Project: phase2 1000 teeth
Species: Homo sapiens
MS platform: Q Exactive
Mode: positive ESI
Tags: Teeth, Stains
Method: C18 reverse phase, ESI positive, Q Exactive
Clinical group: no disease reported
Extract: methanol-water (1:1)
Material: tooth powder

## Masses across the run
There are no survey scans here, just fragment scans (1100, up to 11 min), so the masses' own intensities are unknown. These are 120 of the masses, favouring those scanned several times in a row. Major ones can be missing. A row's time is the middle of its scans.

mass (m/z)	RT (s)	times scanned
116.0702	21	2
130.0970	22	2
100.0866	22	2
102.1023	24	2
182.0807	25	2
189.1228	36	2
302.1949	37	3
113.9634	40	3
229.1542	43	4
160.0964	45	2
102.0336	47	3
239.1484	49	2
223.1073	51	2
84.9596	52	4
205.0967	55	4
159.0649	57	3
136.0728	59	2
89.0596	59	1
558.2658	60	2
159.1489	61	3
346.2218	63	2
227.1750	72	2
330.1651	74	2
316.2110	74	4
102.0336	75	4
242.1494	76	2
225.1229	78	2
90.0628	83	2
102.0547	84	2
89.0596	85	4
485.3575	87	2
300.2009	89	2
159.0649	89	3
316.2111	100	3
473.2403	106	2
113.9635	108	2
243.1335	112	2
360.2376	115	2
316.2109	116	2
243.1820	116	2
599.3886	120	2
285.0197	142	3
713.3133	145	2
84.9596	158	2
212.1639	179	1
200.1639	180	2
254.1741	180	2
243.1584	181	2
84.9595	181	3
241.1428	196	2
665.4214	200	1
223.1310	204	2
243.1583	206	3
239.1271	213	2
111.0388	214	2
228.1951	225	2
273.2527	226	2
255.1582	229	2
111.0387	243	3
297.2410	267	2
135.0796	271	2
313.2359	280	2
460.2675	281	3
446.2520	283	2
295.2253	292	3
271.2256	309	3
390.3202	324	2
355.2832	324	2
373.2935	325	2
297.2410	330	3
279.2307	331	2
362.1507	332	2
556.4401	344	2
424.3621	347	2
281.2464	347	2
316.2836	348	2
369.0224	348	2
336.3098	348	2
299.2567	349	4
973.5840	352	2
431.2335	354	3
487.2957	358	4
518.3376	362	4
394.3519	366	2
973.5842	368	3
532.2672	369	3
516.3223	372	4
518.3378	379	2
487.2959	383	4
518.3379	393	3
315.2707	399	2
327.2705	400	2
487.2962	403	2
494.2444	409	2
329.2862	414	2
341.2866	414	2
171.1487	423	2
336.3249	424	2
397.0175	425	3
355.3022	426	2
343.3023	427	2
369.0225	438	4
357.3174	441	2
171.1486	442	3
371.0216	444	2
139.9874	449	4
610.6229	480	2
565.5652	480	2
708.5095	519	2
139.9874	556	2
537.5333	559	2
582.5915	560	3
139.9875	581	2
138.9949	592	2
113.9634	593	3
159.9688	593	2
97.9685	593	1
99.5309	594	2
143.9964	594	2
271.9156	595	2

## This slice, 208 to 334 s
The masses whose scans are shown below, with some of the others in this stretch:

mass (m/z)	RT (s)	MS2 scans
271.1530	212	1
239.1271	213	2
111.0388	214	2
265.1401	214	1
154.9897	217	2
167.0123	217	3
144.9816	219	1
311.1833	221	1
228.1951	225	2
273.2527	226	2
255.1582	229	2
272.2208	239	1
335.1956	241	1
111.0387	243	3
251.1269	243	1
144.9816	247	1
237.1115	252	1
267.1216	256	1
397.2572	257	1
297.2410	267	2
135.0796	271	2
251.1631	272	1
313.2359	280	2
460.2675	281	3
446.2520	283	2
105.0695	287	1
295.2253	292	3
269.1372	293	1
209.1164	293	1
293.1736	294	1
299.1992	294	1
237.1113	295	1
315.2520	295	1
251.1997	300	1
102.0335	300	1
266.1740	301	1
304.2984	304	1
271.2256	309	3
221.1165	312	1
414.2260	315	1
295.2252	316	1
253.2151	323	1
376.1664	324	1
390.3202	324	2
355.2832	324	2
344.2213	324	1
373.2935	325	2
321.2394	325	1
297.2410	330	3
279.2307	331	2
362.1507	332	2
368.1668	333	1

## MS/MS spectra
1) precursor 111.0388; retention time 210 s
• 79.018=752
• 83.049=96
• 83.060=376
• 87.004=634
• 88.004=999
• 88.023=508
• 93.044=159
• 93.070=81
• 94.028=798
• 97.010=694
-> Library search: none. No formula scored well.

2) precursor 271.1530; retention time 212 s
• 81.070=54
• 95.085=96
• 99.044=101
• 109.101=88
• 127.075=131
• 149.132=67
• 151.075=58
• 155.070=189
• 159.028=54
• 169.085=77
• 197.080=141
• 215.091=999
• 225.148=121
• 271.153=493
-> Ion C14H23O5+, likely [M+H]+ of C14H22O5; structure open. (p = 0.84).
Peak assignments:
- 81.070 C6H9+
- 95.085 C7H11+
- 99.044 C5H7O2+
- 109.101 C8H13+
- 127.075 C7H11O2+
- 149.132 C11H17+
- 151.075 C9H11O2+
- 155.070 C8H11O3+
- 159.028 C6H7O5+
- 169.085 C9H13O3+
- 197.080 C10H13O4+ (loss of C4H10O)
- 215.091 C10H15O5+ (loss of C4H8)
- 225.148 C13H21O3+ (loss of CH2O2)
- 271.153 precursor

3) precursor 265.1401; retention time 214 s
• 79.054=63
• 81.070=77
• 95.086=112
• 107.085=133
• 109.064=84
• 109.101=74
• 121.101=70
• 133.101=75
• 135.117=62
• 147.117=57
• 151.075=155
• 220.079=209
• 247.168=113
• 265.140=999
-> Ion formula C13H22NaO4+; adduct and structure open. This ion alone may not settle the call. (p = 0.98).
Peak assignments:
- 79.054 C6H7+
- 81.070 C6H9+
- 95.086 C7H11+
- 107.085 C8H11+
- 109.064 C7H9O+
- 109.101 C8H13+
- 121.101 C9H13+
- 133.101 C10H13+
- 135.117 C10H15+
- 147.117 C11H15+
- 151.075 C9H11O2+
- 265.140 precursor

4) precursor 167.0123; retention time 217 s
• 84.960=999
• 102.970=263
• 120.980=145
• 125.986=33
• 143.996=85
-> Reads as inorganic or metal-containing ion. (p = 0.80)

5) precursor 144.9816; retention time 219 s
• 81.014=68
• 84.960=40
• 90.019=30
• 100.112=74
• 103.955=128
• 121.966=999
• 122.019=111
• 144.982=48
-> Reads as inorganic or metal-containing ion. (p = 0.80)

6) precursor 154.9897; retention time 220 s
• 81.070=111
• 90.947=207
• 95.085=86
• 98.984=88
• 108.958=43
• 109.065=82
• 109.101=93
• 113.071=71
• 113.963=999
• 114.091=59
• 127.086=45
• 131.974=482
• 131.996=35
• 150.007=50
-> Reads as inorganic or metal-containing ion. (p = 0.80)

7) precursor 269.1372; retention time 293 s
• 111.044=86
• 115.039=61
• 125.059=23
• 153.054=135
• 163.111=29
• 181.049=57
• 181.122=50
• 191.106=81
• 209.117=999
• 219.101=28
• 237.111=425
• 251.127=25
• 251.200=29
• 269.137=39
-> Ion formula C14H21O5+; adduct and structure open. (p = 1.00).
Peak assignments:
- 111.044 C6H7O2+
- 115.039 C5H7O3+
- 153.054 C8H9O3+
- 181.049 C9H9O4+ (loss of C5H12O)
- 181.122 C11H17O2+ (loss of C3H4O3)
- 191.106 C12H15O2+ (loss of C2H6O3)
- 209.117 C12H17O3+ (loss of C2H4O2)
- 237.111 C13H17O4+ (loss of CH4O)
- 269.137 precursor

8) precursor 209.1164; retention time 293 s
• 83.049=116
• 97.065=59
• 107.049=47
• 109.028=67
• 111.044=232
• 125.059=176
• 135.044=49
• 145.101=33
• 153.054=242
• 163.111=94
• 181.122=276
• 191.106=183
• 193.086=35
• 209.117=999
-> Ion formula C12H17O3+; adduct and structure open. (p = 0.99).
Peak assignments:
- 83.049 C5H7O+
- 97.065 C6H9O+
- 107.049 C7H7O+
- 109.028 C6H5O2+
- 111.044 C6H7O2+ (loss of C6H10O)
- 125.059 C7H9O2+ (loss of C5H8O)
- 135.044 C8H7O2+ (loss of C4H10O)
- 145.101 C11H13+ (loss of CH2O2 + H2O)
- 153.054 C8H9O3+ (loss of C4H8)
- 163.111 C11H15O+ (loss of CH2O2)
- 181.122 C11H17O2+ (loss of CO)
- 191.106 C12H15O2+ (loss of H2O)
- 193.086 C11H13O3+ (loss of CH4)
- 209.117 precursor

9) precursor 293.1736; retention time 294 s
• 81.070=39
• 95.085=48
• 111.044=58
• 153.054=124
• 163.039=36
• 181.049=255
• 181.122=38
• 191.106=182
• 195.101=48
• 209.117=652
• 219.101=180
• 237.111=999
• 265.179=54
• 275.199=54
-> Ion formula C17H25O4+; adduct and structure open. (p = 0.99).
Peak assignments:
- 95.085 C7H11+
- 111.044 C6H7O2+
- 153.054 C8H9O3+
- 181.049 C9H9O4+
- 191.106 C12H15O2+
- 195.101 C11H15O3+ (loss of C6H10O)
- 209.117 C12H17O3+ (loss of C5H8O)
- 219.101 C13H15O3+ (loss of C4H10O)
- 237.111 C13H17O4+ (loss of C4H8)
- 265.179 C16H25O3+ (loss of CO)

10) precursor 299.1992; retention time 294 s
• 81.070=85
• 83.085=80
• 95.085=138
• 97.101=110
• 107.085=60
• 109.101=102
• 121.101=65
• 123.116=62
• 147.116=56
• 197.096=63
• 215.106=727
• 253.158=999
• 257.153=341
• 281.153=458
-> Ion formula C20H27O2+; adduct and structure open. (p = 0.95).
Peak assignments:
- 81.070 C6H9+
- 83.085 C6H11+
- 95.085 C7H11+
- 97.101 C7H13+
- 107.085 C8H11+
- 109.101 C8H13+
- 121.101 C9H13+
- 123.116 C9H15+
- 147.116 C11H15+
- 197.096 C14H13O+
- 215.106 C14H15O2+ (loss of C6H12)
- 253.158 C18H21O+ (loss of C2H6O)
- 257.153 C17H21O2+ (loss of C3H6)

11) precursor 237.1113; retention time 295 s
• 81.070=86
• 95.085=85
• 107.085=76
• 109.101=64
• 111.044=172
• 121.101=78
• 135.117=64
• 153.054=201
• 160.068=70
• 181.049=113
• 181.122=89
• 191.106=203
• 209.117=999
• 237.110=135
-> Ion formula C13H17O4+; adduct and structure open. (p = 0.99).
Peak assignments:
- 81.070 C6H9+
- 95.085 C7H11+
- 107.085 C8H11+
- 109.101 C8H13+
- 111.044 C6H7O2+
- 121.101 C9H13+
- 135.117 C10H15+
- 153.054 C8H9O3+ (loss of C5H8O)
- 181.049 C9H9O4+ (loss of C4H8)
- 181.122 C11H17O2+ (loss of C2O2)
- 191.106 C12H15O2+ (loss of CH2O2)
- 209.117 C12H17O3+ (loss of CO)
- 237.110 precursor

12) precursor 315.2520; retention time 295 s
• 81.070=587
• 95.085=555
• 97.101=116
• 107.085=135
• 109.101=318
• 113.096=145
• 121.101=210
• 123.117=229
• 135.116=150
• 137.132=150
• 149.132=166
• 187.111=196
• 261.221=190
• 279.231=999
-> Ion C18H35O4+, likely [M+H]+ of C18H34O4; structure open. (p = 0.80).
Possible structures for C18H34O4 [M+H]+ (probability):
- 18-hydroxy-(9,10)-epoxy-octadecanoate, O=C(O)CCCCCCCC1OC1CCCCCCCCO: 10%
- other: 90%
Peak assignments:
- 81.070 C6H9+
- 95.085 C7H11+
- 97.101 C7H13+
- 107.085 C8H11+
- 109.101 C8H13+
- 113.096 C7H13O+
- 121.101 C9H13+
- 123.117 C9H15+
- 135.116 C10H15+
- 137.132 C10H17+
- 149.132 C11H17+
- 261.221 C18H29O+ (loss of 3 H2O)
- 279.231 C18H31O2+ (loss of 2 H2O)

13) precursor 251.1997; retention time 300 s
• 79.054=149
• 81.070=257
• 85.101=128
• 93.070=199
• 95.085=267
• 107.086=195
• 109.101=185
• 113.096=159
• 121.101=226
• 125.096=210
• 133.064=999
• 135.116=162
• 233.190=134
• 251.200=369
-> Ion formula C16H27O2+; adduct and structure open. (p = 1.00).
Peak assignments:
- 79.054 C6H7+
- 81.070 C6H9+
- 85.101 C6H13+
- 93.070 C7H9+
- 95.085 C7H11+
- 107.086 C8H11+
- 109.101 C8H13+
- 113.096 C7H13O+
- 121.101 C9H13+
- 125.096 C8H13O+
- 133.064 C9H9O+
- 135.116 C10H15+
- 233.190 C16H25O+ (loss of H2O)
- 251.200 precursor

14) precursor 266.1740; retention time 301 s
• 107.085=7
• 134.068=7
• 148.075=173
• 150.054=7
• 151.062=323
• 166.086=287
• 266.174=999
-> Ion C15H24NO3+, likely [M+H]+ of C15H23NO3; structure open. (p = 1.00). Class: Benzene and substituted derivatives.
Possible structures for C15H23NO3 [M+H]+ (probability):
- 2-butoxyethyl 4-(dimethylamino)benzoate, CCCCOCCOC(=O)c1ccc(N(C)C)cc1: 46%
- 6-hydroxyhexyl 4-(dimethylamino)benzoate, CN(C)c1ccc(C(=O)OCCCCCCO)cc1: 23%
- other: 31%
Peak assignments:
- 148.075 C9H10NO+
- 151.062 C8H9NO2+•
- 166.086 C9H12NO2+
- 266.174 precursor

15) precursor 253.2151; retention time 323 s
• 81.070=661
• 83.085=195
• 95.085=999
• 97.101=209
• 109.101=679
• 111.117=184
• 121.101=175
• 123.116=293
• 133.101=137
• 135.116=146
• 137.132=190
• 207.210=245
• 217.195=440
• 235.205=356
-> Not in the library, but it fragments like FA 20:2 offset by -56.0626 = -C4H8. (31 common, 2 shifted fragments) Formula C16H28O2, [M+H]+. Probably C4H8 fewer (shorter chain); the site is not known. Treat the relationship as a lead only.
Peak assignments:
- 81.070 C6H9+
- 83.085 C6H11+
- 95.085 C7H11+
- 97.101 C7H13+
- 109.101 C8H13+
- 111.117 C8H15+
- 121.101 C9H13+
- 123.116 C9H15+
- 133.101 C10H13+
- 135.116 C10H15+
- 137.132 C10H17+
- 217.195 C16H25+ (loss of 2 H2O)
- 235.205 C16H27O+ (loss of H2O)

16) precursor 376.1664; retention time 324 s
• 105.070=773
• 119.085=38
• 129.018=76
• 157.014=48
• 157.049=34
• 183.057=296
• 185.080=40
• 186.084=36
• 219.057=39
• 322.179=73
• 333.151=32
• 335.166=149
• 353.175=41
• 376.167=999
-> Ion formula C21H27ClNO3+; adduct and structure open. (p = 0.92). Class: Prenol lipids.
Peak assignments:
- 105.070 C8H9+
- 119.085 C9H11+
- 183.057 C10H12ClO+
- 219.057 C13H12ClO+
- 322.179 C21H24NO2+
- 376.167 precursor

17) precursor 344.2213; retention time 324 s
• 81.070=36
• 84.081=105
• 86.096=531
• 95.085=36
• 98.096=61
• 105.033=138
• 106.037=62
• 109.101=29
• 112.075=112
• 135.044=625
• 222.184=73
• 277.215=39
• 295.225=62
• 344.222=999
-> C21H29NO3, [M+H]+: Piperolein B or an isomer (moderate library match). O=C(CCCCCCC=Cc1ccc2c(c1)OCO2)N1CCCCC1. Belongs to Organoheterocyclic compounds / Benzodioxoles.
Peak assignments:
- 84.081 C5H10N+
- 86.096 C5H12N+
- 95.085 C7H11+
- 98.096 C6H12N+
- 112.075 C6H10NO+
- 135.044 C8H7O2+
- 222.184 C14H24NO+
- 344.222 precursor

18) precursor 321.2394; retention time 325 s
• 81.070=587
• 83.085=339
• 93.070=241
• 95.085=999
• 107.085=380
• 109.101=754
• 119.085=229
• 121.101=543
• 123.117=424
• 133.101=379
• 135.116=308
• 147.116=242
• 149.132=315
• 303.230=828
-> Ion formula C20H33O3+; adduct and structure open. (p = 1.00).
Peak assignments:
- 81.070 C6H9+
- 83.085 C6H11+
- 93.070 C7H9+
- 95.085 C7H11+
- 107.085 C8H11+
- 109.101 C8H13+
- 119.085 C9H11+
- 121.101 C9H13+
- 123.117 C9H15+
- 133.101 C10H13+
- 135.116 C10H15+
- 147.116 C11H15+
- 149.132 C11H17+
- 303.230 C20H31O2+ (loss of H2O)

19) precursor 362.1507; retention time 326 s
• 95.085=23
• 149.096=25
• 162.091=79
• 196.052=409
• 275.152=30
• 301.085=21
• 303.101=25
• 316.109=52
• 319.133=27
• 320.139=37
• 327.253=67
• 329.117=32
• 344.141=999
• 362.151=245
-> Ion C20H25ClNO3+, likely [M+H]+ of C20H24ClNO3; structure open. (p = 0.95).
Peak assignments:
- 162.091 C10H12NO+
- 196.052 C10H11ClNO+
- 316.109 C18H19ClNO2+ (loss of C2H6O)
- 344.141 C20H23ClNO2+ (loss of H2O)
- 362.151 precursor

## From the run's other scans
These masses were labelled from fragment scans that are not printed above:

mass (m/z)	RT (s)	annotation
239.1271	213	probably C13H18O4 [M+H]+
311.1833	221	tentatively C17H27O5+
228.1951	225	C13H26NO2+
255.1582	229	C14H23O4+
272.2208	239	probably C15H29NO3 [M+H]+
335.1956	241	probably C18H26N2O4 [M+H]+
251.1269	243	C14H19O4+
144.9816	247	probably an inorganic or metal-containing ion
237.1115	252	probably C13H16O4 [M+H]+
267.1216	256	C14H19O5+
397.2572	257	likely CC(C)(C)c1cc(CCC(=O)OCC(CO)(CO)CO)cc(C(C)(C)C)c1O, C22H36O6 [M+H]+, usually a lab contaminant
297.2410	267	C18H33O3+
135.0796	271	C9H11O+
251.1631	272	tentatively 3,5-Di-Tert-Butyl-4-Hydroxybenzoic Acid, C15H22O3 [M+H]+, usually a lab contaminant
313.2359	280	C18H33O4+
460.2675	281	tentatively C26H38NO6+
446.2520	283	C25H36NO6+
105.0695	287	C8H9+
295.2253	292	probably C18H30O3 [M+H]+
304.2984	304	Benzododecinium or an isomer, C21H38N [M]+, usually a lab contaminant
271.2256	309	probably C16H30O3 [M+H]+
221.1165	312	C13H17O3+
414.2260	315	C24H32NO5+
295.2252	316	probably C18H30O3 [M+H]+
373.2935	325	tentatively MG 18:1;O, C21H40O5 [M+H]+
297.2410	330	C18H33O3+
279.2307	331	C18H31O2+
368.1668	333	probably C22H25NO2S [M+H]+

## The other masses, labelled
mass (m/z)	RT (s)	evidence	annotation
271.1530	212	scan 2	probably C14H22O5 [M+H]+
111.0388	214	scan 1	unknown
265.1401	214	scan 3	probably C13H22NaO4+
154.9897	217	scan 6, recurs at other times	probably an inorganic or metal-containing ion (perhaps background, or a peak's tail)
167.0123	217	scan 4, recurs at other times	probably an inorganic or metal-containing ion (perhaps background, or a peak's tail)
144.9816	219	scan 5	probably an inorganic or metal-containing ion
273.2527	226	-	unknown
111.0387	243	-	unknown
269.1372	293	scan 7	C14H21O5+
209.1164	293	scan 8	C12H17O3+
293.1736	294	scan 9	C17H25O4+
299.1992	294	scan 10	C20H27O2+
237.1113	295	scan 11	C13H17O4+
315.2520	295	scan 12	probably C18H34O4 [M+H]+
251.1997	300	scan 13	C16H27O2+
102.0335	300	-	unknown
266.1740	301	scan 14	probably C15H23NO3 [M+H]+
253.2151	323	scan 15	probably C16H28O2 [M+H]+
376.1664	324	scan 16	C21H27ClNO3+
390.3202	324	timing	probably [M+NH4]+ of the molecule that gives 373.2935 (tentatively MG 18:1;O)
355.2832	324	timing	probably [M+H-H2O]+ of the molecule that gives 373.2935 (tentatively MG 18:1;O)
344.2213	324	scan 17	tentatively Piperolein B or an isomer, C21H29NO3 [M+H]+
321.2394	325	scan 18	C20H33O3+
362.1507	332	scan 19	probably C20H24ClNO3 [M+H]+

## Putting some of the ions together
- At 325 s, 3 masses probably come from one molecule, tentatively MG 18:1;O (C21H40O5): 373.2935 [M+H]+, 390.3202 [M+NH4]+ and 355.2832 [M+H-H2O]+.